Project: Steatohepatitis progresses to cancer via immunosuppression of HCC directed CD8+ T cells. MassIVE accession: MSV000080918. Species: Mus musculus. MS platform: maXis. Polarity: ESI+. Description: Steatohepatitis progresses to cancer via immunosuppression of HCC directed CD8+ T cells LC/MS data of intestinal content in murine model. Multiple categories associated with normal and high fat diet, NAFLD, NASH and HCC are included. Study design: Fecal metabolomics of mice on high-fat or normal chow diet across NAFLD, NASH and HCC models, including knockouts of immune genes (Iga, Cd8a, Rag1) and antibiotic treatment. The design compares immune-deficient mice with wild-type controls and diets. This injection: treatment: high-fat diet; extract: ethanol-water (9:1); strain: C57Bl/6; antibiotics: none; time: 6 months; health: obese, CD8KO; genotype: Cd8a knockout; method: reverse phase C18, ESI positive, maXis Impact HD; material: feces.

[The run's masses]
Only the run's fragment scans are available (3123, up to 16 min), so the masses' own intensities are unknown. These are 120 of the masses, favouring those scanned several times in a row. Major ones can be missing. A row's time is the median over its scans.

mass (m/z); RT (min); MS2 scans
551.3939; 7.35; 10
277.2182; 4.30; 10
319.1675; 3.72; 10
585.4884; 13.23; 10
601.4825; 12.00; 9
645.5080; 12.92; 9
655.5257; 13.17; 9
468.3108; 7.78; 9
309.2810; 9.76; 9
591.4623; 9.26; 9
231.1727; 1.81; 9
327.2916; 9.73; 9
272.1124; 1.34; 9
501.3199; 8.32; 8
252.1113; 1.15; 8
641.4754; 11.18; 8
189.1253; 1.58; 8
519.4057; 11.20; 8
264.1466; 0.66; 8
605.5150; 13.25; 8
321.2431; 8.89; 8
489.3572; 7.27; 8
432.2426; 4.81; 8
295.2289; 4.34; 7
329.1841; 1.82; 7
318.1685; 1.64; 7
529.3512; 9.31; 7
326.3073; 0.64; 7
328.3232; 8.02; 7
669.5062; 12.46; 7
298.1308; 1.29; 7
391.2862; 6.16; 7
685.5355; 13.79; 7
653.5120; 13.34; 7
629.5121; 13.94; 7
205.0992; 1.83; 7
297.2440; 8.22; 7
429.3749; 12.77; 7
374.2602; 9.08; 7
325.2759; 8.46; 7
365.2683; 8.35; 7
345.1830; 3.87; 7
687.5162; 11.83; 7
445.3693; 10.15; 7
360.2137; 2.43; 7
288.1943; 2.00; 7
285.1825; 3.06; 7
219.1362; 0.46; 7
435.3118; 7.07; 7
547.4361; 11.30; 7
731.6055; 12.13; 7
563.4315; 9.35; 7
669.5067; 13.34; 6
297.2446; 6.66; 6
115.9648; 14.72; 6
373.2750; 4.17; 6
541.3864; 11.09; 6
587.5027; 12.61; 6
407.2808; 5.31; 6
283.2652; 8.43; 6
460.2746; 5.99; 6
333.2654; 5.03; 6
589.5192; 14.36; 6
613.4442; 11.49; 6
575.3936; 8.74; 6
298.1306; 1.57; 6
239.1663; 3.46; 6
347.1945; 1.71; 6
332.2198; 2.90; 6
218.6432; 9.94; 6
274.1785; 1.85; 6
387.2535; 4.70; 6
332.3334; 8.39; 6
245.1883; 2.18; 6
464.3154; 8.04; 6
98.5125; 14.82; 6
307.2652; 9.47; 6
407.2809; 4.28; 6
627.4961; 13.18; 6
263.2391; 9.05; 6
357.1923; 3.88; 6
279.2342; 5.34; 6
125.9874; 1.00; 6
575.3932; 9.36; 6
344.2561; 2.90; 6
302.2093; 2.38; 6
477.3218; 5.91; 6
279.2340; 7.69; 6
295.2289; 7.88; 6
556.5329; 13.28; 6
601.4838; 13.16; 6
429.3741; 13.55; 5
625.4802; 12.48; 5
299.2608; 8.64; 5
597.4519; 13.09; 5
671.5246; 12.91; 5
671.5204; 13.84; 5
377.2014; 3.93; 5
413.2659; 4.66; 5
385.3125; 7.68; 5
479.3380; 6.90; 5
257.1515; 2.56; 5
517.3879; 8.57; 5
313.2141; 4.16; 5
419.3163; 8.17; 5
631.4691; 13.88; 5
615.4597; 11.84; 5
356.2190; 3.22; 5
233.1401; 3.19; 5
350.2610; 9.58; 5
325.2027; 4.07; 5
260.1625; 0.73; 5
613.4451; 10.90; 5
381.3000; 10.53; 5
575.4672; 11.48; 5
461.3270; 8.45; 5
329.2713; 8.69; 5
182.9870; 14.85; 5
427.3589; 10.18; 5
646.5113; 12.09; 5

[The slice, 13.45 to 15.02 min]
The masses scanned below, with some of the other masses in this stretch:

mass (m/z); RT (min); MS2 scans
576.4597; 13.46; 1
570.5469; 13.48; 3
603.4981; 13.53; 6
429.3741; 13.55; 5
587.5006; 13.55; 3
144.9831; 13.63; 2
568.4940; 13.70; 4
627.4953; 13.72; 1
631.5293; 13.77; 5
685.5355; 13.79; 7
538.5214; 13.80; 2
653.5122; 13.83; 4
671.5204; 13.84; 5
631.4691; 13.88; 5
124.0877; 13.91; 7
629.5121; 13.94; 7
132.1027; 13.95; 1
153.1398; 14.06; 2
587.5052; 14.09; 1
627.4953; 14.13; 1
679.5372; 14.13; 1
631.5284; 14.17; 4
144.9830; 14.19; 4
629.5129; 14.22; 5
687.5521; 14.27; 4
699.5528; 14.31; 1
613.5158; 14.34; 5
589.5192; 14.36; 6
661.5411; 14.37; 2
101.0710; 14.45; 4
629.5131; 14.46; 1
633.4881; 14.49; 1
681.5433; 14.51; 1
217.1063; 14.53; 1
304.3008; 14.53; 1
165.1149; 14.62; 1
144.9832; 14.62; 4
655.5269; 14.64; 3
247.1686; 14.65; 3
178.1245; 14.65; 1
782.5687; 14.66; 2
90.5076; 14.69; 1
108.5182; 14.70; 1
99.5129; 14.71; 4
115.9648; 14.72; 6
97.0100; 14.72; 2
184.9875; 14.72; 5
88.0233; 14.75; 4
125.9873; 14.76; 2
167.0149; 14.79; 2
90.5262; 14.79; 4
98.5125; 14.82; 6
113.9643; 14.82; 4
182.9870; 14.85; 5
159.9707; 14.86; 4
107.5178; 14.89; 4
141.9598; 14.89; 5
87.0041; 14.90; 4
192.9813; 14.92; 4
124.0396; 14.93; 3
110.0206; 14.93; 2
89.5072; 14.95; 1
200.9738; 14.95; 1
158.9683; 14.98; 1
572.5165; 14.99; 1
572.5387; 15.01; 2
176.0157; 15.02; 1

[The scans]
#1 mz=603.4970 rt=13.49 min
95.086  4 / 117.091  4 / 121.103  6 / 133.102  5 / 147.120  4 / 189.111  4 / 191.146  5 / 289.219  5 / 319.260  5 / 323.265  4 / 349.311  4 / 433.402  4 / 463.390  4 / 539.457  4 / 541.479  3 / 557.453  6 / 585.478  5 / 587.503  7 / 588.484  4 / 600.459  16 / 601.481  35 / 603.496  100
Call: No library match. Formula: undetermined. Mass differences fit C2H6O to 557.453. Fragments with one fitting formula: 95.086 C7H11+.

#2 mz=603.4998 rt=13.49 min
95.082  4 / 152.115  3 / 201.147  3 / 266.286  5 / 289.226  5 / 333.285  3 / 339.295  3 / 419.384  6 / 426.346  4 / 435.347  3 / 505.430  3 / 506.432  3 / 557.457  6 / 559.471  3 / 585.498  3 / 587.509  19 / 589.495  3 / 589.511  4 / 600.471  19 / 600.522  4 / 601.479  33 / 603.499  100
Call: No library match. Formula: undetermined. Mass differences fit C2H6O to 557.457.

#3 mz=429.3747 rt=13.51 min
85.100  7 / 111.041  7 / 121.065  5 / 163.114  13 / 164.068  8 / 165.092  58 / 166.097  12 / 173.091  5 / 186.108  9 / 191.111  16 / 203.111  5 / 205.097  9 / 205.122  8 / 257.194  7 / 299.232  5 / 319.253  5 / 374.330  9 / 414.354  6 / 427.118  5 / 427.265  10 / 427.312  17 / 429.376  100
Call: Fragments: 257.194 C18H25O+, 205.122 C13H17O2+, 165.092 C10H13O2+, 163.114 C11H15O+, 121.065 C8H9O+, 85.100 C6H13+. Tentative composition C29H49O2+.

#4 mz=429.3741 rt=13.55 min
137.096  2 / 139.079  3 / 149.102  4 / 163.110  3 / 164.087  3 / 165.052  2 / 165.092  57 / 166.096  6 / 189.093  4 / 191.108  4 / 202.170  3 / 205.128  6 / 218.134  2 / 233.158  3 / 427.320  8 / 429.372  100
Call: Fragment formulas: 191.108 C12H15O2+, 189.093 C12H13O2+, 165.092 C10H13O2+, 137.096 C9H13O+. The ion is C29H49O2+.

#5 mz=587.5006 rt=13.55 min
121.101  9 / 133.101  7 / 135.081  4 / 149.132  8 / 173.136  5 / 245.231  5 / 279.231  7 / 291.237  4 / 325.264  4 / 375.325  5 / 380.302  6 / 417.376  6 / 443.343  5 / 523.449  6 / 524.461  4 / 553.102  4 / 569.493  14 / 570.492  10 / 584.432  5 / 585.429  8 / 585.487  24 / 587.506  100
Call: Tentative composition C38H67O4+. This scan alone may not settle the call.

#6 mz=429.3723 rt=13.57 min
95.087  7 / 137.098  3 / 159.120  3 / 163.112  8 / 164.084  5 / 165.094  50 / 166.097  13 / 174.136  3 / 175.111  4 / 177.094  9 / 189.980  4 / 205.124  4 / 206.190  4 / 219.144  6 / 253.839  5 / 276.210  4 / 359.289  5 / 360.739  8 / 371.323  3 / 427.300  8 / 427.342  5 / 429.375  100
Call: Tentative composition C29H49O2+.

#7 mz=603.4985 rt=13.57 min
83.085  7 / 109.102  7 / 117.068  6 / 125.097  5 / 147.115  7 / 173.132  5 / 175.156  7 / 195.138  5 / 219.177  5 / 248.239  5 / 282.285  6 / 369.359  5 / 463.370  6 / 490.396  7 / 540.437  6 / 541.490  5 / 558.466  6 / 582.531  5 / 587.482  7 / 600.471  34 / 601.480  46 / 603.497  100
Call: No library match. Formula: undetermined. Fragments with one fitting formula: 109.102 C8H13+, 83.085 C6H11+.

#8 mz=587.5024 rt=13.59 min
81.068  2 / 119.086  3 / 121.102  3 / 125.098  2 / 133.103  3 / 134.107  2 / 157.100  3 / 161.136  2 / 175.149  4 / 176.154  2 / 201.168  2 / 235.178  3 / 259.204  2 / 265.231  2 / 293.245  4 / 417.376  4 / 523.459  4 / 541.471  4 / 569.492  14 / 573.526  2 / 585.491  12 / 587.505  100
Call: Tentative composition C38H67O4+. This scan alone may not settle the call.

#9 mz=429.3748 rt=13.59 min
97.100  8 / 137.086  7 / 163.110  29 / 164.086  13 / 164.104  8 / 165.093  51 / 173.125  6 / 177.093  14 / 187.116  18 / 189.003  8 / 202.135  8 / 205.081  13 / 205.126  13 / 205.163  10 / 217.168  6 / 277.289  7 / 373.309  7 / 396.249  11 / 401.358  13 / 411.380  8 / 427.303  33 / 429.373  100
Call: Fragments: 373.309 C25H41O2+, 277.289 C20H37+, 177.093 C11H13O2+, 165.093 C10H13O2+. The ion is C29H49O2+.

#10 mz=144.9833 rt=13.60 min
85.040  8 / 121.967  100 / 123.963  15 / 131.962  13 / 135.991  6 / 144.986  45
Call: Tentative composition C5H2N2NaS+. This scan alone may not settle the call. Much of the strong signal is not assigned to this ion.

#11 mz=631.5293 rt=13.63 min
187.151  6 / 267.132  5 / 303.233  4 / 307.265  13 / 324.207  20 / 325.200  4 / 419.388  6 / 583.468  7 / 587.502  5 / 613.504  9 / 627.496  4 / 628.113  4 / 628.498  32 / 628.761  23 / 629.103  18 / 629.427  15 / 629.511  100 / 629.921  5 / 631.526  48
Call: Tentative composition C40H71O5+. This scan alone may not settle the call.

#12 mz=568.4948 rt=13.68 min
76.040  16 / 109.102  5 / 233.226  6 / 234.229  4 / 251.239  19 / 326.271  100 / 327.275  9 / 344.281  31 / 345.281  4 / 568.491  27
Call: Assigned ions: 344.281 C19H38NO4+, 326.271 C19H36NO3+, 251.239 C17H31O+. [M+H]+ of C34H65NO5; a weak lead is CC(C)CCCCCCCCCCCC(=O)OC(CCCCCCCCCCCC(C)C)CC(=O)NCC(=O)O or something close to it.

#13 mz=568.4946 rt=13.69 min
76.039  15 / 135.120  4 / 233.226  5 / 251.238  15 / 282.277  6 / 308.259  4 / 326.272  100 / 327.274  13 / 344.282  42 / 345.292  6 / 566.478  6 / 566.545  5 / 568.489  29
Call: Peaks explained: 344.282 C19H38NO4+, 326.272 C19H36NO3+. [M+H]+ of C34H65NO5; a weak lead is CC(C)CCCCCCCCCCCC(=O)OC(CCCCCCCCCCCC(C)C)CC(=O)NCC(=O)O or something close to it.

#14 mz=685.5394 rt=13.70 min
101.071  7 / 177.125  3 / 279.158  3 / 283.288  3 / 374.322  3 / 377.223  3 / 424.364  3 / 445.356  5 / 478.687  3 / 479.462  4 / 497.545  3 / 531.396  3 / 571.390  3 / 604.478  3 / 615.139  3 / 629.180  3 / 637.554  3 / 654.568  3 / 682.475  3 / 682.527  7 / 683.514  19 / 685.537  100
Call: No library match. Formula: undetermined. Fragments with one fitting formula: 101.071 C4H9N2O+.

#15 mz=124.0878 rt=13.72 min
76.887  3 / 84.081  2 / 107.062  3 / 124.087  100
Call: Fragment formulas: 107.062 C6H7N2+, 84.081 C5H10N+. C6H10N3+; most likely C6H9N3 as [M+H]+. No structure assigned.
Chance of each structure for C6H9N3 [M+H]+:
  37% benzene-1,2,4-triamine, Nc1ccc(N)c(N)c1
  14% benzene-1,3,5-triamine, Nc1cc(N)cc(N)c1
  3% 1,2,3,4-tetrahydrocyclopenta[c]pyrazol-4-amine, NC1C=CC2=C1CNN2
  46% not listed

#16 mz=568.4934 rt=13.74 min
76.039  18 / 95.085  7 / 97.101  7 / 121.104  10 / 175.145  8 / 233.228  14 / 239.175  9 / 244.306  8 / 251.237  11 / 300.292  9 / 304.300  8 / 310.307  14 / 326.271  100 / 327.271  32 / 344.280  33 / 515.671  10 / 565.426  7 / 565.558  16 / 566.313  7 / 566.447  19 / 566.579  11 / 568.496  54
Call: Peaks explained: 344.280 C19H38NO4+, 326.271 C19H36NO3+. Tentative composition C34H66NO5+.
Chance of each structure for C34H65NO5 [M+H]+:
  11% CC(C)CCCCCCCCCCCC(=O)OC(CCCCCCCCCCCC(C)C)CC(=O)NCC(=O)O
  89% not listed

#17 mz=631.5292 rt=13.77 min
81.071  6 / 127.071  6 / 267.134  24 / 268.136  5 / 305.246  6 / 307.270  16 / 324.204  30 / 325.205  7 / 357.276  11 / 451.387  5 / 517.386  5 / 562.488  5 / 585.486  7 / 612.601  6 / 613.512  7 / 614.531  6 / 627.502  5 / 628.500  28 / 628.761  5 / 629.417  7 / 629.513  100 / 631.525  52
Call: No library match. Tentative formulas, best first: C35H71N2O7+, score 0.15. Fragments with one fitting formula: 81.071 C6H9+.

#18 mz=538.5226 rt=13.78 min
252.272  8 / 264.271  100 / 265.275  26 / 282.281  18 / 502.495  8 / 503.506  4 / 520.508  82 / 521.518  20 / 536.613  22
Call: Peaks explained: 520.508 C34H66NO2+, 282.281 C18H36NO+, 264.271 C18H34N+. Level 3: Cer 18:1;O2/16:0 | C34H67NO3 | [M+H]+.

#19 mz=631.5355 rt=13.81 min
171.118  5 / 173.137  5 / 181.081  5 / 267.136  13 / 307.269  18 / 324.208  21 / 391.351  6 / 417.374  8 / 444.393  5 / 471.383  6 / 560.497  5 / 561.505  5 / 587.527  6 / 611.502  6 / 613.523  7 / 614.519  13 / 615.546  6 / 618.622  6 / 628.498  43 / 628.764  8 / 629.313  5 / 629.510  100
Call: Tentative composition C40H71O5+. This scan alone may not settle the call.

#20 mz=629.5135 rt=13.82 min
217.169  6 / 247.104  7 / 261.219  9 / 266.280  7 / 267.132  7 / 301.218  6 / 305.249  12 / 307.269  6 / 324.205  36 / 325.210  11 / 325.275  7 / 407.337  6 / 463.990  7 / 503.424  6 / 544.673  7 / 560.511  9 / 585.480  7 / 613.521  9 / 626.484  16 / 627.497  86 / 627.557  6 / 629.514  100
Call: Tentative composition C40H69O5+. This ion alone may not settle the call.

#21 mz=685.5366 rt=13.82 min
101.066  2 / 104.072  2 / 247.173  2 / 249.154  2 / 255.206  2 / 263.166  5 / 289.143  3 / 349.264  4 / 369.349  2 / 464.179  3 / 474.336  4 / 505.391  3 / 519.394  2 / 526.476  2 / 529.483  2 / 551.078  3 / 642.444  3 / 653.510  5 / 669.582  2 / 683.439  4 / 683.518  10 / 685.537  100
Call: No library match. Formula: undetermined. Mass differences fit CH4O to 653.510. Fragments with one fitting formula: 104.072 C4H10NO2+.

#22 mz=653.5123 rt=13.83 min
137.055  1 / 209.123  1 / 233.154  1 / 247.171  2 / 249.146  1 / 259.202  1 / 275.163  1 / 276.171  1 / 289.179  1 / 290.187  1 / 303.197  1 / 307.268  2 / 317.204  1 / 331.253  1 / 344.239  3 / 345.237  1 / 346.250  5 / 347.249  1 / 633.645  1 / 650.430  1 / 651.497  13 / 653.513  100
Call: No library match. Tentative formulas, best first: C37H69N2O7+, score 0.11.

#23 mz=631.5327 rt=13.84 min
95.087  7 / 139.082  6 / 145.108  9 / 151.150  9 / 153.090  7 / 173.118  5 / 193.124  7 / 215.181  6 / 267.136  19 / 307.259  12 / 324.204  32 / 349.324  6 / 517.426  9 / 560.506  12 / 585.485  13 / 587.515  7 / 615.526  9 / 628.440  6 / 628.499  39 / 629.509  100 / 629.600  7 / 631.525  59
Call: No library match. Formula: undetermined. Fragments with one fitting formula: 151.150 C11H19+, 145.108 C5H13N4O+, 95.087 C7H11+.

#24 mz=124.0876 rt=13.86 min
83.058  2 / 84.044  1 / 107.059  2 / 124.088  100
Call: The ion is C6H10N3+. This scan alone may not settle the call.

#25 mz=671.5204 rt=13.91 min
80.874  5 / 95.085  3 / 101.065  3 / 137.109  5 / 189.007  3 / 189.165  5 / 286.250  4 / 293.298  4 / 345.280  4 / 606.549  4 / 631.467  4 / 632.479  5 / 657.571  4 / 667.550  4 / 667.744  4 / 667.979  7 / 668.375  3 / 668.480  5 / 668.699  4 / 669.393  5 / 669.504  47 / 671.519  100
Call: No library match. Tentative formulas, best first: C44H67N2O3+, score 0.17. Fragments with one fitting formula: 137.109 C8H13N2+.

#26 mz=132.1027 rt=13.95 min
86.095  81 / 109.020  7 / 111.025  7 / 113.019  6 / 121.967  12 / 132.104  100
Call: C6H14NO2+; most likely C6H13NO2 as [M+H]+. No structure assigned.

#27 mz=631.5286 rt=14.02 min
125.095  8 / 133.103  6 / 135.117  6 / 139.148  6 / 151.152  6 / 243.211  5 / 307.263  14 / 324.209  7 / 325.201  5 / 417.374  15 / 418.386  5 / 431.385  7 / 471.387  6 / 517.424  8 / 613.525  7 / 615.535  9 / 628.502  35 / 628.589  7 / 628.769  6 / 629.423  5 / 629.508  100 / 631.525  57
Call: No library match. Tentative formulas, best first: C35H71N2O7+, score 0.41. Fragments with one fitting formula: 139.148 C10H19+.

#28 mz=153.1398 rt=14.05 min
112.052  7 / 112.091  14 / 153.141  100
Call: Tentative composition C9H17N2+. This scan alone may not settle the call.

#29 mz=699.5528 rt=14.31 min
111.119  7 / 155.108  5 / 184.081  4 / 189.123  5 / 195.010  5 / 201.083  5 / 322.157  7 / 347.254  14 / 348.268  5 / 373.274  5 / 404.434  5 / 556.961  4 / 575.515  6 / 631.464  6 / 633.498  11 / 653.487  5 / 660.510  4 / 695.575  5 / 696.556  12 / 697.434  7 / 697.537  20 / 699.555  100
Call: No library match. Formula: undetermined. Fragments with one fitting formula: 111.119 C8H15+.

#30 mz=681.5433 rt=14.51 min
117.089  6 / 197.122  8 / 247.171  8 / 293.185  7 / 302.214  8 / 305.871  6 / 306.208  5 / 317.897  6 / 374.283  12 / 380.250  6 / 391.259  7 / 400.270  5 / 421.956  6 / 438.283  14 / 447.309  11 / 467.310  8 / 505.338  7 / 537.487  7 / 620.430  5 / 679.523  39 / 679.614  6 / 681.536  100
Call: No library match. Tentative formulas, best first: C39H73N2O7+, score 0.15.

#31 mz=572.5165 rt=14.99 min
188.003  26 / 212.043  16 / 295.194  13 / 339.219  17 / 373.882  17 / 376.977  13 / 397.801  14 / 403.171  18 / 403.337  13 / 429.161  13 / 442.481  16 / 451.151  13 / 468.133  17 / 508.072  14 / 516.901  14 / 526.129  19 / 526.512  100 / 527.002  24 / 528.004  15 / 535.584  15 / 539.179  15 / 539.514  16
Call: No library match. Formula: undetermined. Mass differences fit CH2O2 to 526.512.

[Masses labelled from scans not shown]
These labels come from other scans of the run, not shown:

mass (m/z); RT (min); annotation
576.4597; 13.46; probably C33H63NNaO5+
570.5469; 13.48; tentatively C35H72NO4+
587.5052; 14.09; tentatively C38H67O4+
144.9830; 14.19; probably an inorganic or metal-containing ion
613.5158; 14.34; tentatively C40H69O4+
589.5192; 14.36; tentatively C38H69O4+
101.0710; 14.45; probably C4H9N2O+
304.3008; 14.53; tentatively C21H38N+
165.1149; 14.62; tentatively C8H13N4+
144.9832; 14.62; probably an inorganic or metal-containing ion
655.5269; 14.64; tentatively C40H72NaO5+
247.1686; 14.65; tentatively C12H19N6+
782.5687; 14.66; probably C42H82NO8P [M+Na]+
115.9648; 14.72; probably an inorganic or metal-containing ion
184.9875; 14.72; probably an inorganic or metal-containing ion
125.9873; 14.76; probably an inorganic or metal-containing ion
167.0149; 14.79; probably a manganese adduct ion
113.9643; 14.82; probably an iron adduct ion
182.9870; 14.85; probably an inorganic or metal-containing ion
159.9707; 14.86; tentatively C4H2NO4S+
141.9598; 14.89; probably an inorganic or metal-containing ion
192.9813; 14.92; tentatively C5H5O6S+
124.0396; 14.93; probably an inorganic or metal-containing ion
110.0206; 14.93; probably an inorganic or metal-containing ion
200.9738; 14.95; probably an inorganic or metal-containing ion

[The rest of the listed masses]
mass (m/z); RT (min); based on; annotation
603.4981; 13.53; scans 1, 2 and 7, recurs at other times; unlabelled (perhaps background, or a peak's tail)
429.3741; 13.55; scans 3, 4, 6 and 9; tentatively C29H49O2+
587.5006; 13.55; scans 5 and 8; tentatively C38H67O4+
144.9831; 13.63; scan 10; tentatively C5H2N2NaS+ (the spectrum may be mixed)
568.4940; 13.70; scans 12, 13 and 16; tentatively CC(C)CCCCCCCCCCCC(=O)OC(CCCCCCCCCCCC(C)C)CC(=O)NCC(=O)O or an isomer, C34H65NO5 [M+H]+
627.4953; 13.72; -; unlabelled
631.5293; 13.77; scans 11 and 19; tentatively C40H71O5+
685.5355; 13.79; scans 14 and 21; unlabelled
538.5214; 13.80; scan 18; Cer 18:1;O2/16:0, C34H67NO3 [M+H]+
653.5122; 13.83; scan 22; unlabelled
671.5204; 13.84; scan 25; unlabelled
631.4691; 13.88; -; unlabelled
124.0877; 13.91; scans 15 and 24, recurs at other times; probably C6H9N3 [M+H]+ (perhaps background, or a peak's tail)
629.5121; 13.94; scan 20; tentatively C40H69O5+
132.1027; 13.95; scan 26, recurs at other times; probably C6H13NO2 [M+H]+ (perhaps background, or a peak's tail)
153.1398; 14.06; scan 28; tentatively C9H17N2+
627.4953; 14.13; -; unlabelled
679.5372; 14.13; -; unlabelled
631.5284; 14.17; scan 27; unlabelled
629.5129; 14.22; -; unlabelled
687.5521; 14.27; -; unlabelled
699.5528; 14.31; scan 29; unlabelled
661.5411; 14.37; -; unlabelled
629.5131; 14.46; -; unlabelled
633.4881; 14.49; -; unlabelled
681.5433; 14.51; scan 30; unlabelled
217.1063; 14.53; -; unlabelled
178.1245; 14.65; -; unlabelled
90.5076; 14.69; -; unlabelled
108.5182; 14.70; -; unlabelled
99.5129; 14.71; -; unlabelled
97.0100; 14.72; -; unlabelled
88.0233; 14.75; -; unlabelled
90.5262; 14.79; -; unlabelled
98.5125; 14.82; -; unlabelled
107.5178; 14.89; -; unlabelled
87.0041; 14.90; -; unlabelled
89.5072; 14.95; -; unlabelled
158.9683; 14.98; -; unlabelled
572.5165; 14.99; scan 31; unlabelled
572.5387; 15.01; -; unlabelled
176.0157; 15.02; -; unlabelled